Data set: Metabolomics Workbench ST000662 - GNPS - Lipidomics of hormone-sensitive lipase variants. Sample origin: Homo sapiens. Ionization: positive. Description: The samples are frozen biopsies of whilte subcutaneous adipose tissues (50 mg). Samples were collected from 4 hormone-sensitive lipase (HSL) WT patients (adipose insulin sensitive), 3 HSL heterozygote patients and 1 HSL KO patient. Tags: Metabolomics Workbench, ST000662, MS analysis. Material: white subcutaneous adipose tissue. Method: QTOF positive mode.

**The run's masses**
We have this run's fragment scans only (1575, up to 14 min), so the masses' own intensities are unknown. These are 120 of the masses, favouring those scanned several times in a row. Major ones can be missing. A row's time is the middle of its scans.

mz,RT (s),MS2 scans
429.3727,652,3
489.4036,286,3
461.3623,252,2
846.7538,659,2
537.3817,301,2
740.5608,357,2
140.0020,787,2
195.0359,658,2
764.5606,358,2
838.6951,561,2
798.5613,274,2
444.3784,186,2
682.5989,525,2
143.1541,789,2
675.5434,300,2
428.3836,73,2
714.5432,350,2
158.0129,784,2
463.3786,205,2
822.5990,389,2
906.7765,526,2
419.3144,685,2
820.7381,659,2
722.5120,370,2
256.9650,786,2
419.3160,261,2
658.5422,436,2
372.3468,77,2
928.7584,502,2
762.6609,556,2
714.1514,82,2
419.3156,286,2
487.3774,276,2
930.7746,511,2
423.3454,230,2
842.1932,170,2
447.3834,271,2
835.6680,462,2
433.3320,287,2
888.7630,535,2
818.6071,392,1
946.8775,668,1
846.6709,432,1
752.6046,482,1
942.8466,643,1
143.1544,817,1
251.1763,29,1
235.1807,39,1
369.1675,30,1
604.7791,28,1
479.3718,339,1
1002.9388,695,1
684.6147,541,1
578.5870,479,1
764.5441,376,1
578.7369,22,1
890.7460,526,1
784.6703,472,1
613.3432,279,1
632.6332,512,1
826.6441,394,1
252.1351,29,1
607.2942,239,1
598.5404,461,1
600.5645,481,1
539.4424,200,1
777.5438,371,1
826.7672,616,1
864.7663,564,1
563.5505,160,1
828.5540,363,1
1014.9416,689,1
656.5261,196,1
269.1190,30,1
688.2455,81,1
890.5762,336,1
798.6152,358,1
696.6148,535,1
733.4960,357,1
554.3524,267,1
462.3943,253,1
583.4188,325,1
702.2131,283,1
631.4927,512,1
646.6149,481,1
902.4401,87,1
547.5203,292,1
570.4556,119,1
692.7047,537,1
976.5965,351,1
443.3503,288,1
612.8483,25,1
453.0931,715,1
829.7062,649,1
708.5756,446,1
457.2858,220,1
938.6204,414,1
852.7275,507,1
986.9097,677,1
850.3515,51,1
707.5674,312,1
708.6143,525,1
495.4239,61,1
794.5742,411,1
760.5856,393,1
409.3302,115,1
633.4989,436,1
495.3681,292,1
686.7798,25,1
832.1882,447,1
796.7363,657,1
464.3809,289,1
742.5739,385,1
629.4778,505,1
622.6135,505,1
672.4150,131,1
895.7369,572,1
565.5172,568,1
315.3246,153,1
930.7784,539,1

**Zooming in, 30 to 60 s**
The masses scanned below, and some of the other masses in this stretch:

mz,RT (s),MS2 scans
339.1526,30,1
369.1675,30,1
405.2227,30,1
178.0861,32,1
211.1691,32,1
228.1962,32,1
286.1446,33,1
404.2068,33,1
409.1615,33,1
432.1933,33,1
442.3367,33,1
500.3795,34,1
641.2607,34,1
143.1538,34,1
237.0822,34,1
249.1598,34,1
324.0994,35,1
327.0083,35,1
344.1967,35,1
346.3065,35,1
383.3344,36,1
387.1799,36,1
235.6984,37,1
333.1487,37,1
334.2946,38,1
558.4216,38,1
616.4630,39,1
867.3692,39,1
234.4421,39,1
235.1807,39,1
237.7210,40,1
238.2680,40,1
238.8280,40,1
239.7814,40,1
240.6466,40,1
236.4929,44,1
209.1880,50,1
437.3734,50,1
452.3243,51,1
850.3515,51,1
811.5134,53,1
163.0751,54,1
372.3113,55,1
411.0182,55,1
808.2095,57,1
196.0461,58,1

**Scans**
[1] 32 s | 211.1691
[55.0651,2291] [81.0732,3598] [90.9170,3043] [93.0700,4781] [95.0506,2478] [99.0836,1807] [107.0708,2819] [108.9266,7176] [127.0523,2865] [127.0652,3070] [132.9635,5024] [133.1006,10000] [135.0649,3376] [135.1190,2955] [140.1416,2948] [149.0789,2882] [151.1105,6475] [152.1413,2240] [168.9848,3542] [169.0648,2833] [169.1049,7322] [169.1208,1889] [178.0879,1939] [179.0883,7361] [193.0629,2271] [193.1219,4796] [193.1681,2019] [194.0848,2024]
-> By mass alone: 93.0700 C7H9+.

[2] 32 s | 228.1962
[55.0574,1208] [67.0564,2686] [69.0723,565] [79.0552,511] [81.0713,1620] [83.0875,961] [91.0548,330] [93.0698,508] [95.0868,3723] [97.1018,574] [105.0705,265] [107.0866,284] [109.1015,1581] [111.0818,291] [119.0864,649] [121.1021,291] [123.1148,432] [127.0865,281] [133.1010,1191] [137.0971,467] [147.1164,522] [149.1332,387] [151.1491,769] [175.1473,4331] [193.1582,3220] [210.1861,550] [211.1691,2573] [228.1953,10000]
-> Ion formula C13H26NO2+; adduct and structure open. Likely class: Fatty Acyls.

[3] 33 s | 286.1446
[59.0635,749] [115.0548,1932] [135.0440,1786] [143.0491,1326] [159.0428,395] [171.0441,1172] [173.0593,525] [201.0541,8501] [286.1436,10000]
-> C17H19NO3, seen as [M+H]+. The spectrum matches Piperine, O=C(C=CC=Cc1ccc2c(c1)OCO2)N1CCCCC1 (MSI level 2). Compound class: Alkaloids and derivatives.

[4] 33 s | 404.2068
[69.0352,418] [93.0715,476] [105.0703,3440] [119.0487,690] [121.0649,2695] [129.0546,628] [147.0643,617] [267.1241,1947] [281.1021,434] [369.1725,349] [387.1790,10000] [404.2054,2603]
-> Ion C22H30NO6+, likely [M+NH4]+ of C22H26O6; structure open.
Structure candidates for C22H26O6 [M+NH4]+, most likely first:
  0.47 Cc1ccc(C2OC3COC(c4ccc(C)cc4)OC3C(C(O)CO)O2)cc1
  0.06 Cc1cccc(C2OC3COC(c4cccc(C)c4)OC3C(C(O)CO)O2)c1
  0.05 Cc1ccccc1C1OC2COC(c3ccccc3C)OC2C(C(O)CO)O1
  0.04 Cc1ccc(C2OCC(C3OC(c4ccc(C)cc4)OC3C(O)CO)O2)cc1
  0.38 other

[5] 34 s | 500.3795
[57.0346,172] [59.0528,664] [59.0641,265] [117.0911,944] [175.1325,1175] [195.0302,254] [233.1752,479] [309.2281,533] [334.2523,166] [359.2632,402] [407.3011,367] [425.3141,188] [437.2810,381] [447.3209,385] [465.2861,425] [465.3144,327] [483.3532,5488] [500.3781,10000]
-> Neutral losses: NH3 to 483.3532. Tentatively PPG (8), CC(O)COC(C)COC(C)COC(C)COC(C)COC(C)COC(C)COC(C)CO or a related isomer (C24H50O9, [M+NH4]+). Likely class: Organooxygen compounds.
Structure candidates for C24H50O9 [M+NH4]+, most likely first:
  0.19 PPG (8), CC(O)COC(C)COC(C)COC(C)COC(C)COC(C)COC(C)COC(C)CO
  0.07 CC(O)COC(C)COC(C)COC(C)COCC(C)OCC(C)OCC(C)OCC(C)O
  0.06 OCCCOCCCOCCCOCCCOCCCOCCCOCCCOCCCO
  0.68 other

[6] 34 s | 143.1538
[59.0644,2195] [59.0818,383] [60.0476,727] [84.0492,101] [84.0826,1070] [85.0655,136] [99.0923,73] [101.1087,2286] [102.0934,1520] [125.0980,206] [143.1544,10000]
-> Ion formula probably C8H19N2+. The call may need more than this one scan.

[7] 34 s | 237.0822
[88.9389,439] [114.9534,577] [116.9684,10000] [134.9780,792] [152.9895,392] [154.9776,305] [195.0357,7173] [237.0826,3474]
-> Likely inorganic or metal-containing ion.

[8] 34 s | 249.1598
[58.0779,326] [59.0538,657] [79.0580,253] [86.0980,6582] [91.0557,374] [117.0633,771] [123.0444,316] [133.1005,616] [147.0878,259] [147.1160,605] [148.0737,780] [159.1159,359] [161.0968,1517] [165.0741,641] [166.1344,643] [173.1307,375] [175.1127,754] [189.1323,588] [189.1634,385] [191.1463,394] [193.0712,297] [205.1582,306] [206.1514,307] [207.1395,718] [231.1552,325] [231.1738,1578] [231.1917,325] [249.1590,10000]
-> Ion formula probably C14H21N2O2+.

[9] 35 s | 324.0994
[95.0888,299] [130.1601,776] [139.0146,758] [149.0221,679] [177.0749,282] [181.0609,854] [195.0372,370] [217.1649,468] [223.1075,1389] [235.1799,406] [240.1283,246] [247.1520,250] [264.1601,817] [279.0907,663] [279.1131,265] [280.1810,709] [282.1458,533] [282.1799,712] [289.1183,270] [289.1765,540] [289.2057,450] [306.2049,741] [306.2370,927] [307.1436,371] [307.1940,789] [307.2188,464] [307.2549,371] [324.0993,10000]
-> Elutes with scan 3, and the two masses fit one molecule, C17H19NO3, as [M+H]+ there and [M+K]+ here. That would make the ion C17H19KNO3+.

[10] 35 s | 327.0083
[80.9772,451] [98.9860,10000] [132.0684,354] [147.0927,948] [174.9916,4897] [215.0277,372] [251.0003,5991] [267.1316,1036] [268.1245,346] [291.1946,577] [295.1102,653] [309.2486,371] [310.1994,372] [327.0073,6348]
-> Ion formula probably C9H19Cl3O4P+. The call may need more than this one scan.

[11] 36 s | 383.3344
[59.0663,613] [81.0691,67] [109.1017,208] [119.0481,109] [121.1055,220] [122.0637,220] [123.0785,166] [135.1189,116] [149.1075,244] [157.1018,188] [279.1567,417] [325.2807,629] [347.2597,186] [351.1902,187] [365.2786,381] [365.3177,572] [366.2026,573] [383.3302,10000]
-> By mass alone: 157.1018 C12H13+, 149.1075 C9H13N2+, 109.1017 C8H13+.

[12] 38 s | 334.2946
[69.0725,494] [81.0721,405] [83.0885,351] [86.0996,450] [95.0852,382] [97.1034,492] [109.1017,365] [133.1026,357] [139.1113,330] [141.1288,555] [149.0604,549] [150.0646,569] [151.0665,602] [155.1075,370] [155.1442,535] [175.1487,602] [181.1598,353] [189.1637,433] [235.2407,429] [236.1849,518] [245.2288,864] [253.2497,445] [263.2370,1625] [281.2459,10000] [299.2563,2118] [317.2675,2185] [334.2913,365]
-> Neutral losses: NH3 to 317.2675, H2O + NH3 to 299.2563. Ion formula probably C18H40NO4+. This ion alone may not settle the call.

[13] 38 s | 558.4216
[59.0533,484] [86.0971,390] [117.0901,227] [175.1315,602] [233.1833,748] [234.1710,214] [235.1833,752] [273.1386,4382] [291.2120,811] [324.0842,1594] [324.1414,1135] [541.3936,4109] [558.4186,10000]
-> Neutral losses: NH3 to 541.3936. Ion formula C27H60NO10+; adduct and structure open. This scan alone may not settle the call.

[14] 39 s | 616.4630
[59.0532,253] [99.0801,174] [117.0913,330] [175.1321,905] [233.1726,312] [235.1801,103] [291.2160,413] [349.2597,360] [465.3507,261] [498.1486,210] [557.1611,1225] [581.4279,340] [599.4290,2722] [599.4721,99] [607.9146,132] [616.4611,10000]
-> Neutral losses: H2O + NH3 to 581.4279. Ion formula C30H66NO11+; adduct and structure open. This scan alone may not settle the call.

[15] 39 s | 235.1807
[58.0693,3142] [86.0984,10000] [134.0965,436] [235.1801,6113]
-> Ion C14H23N2O+, likely [M+H]+ of C14H22N2O; structure open. Much of the strong signal is not assigned to this ion.

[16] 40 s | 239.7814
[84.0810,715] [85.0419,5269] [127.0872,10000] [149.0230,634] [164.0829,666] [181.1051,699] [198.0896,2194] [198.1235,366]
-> No annotation.

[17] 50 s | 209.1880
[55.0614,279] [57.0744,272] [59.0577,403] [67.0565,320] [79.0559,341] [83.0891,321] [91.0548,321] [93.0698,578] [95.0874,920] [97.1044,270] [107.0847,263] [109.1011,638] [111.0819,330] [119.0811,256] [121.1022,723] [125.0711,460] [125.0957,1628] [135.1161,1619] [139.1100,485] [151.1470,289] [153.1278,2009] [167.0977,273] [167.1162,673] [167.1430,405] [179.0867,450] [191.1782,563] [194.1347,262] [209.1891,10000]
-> Neutral losses: H2O to 191.1782. By mass alone: 109.1011 C8H13+, 93.0698 C7H9+.

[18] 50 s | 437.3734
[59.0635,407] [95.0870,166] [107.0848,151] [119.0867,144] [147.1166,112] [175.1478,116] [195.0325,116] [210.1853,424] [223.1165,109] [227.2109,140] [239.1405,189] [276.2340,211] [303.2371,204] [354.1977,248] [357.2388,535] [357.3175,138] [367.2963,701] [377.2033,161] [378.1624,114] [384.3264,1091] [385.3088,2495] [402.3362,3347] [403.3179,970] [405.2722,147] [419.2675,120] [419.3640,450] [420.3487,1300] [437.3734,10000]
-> Neutral losses: NH3 to 420.3487, H2O to 419.3640, H2O + NH3 to 402.3362. Ion formula probably C26H49N2O3+. This scan alone may not settle the call.

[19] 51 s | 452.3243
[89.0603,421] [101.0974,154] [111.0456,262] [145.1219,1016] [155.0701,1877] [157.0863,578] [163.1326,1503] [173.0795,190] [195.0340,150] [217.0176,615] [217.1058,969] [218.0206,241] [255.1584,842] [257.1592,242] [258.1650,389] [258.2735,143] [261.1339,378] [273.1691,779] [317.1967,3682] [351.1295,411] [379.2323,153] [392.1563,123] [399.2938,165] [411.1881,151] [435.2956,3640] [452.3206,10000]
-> Ion formula C22H46NO8+; adduct and structure open.

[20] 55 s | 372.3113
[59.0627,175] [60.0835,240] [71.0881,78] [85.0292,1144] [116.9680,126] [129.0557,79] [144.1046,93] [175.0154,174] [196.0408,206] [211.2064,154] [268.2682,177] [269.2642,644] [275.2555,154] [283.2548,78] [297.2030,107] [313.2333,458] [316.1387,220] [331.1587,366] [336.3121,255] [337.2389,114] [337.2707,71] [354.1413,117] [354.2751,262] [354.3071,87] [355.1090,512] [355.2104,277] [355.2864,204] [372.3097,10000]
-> Neutral losses: NH3 to 355.2864. Ion formula C21H42NO4+; adduct and structure open.

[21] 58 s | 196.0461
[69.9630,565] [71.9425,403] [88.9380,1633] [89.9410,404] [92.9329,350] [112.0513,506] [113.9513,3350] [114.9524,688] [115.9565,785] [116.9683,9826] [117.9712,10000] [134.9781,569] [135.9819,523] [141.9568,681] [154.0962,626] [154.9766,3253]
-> Likely inorganic or metal-containing ion.

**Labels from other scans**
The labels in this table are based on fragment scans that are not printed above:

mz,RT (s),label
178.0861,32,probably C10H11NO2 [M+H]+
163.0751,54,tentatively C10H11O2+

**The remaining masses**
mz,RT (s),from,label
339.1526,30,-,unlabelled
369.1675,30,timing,probably [M+H-H2O]+ of the molecule that gives 404.2068 (C22H26O6)
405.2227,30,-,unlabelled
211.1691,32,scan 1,unlabelled
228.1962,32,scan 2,C13H26NO2+
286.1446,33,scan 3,"putatively Piperine, C17H19NO3 [M+H]+"
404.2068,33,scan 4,probably C22H26O6 [M+NH4]+
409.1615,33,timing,probably [M+Na]+ of the molecule that gives 404.2068 (C22H26O6)
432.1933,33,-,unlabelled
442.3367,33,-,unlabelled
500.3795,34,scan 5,"tentatively PPG (8) or an isomer, C24H50O9 [M+NH4]+, usually a lab contaminant"
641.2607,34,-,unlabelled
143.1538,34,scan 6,tentatively C8H19N2+
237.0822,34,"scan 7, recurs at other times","probably an inorganic or metal-containing ion (perhaps background, or a peak's tail)"
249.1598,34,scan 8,tentatively C14H21N2O2+
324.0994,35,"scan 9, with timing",probably [M+K]+ of the molecule that gives 286.1446 (putatively Piperine)
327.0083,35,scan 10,tentatively C9H19Cl3O4P+
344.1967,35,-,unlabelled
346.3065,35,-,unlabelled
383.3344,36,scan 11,unlabelled
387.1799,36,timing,probably [M+H]+ of the molecule that gives 404.2068 (C22H26O6)
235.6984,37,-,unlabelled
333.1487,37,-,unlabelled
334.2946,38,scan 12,tentatively C18H40NO4+
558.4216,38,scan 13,probably C27H60NO10+
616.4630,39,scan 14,probably C30H66NO11+
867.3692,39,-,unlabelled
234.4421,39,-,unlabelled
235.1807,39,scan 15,probably C14H22N2O [M+H]+ (the spectrum may be mixed)
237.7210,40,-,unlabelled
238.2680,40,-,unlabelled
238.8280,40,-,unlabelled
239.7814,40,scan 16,unlabelled
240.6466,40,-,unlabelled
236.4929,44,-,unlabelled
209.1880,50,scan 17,unlabelled
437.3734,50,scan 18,tentatively C26H49N2O3+
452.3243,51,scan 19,C22H46NO8+
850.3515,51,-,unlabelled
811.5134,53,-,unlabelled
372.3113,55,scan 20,probably C21H42NO4+
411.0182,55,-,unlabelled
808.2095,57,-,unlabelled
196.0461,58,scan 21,probably an inorganic or metal-containing ion

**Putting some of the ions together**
- At 33 s, 2 masses probably come from one molecule, putatively Piperine (C17H19NO3): 286.1446 [M+H]+ and 324.0994 [M+K]+.
- At 33 s, 4 masses probably come from one molecule, C22H26O6: 404.2068 [M+NH4]+, 387.1799 [M+H]+, 409.1615 [M+Na]+ and 369.1675 [M+H-H2O]+.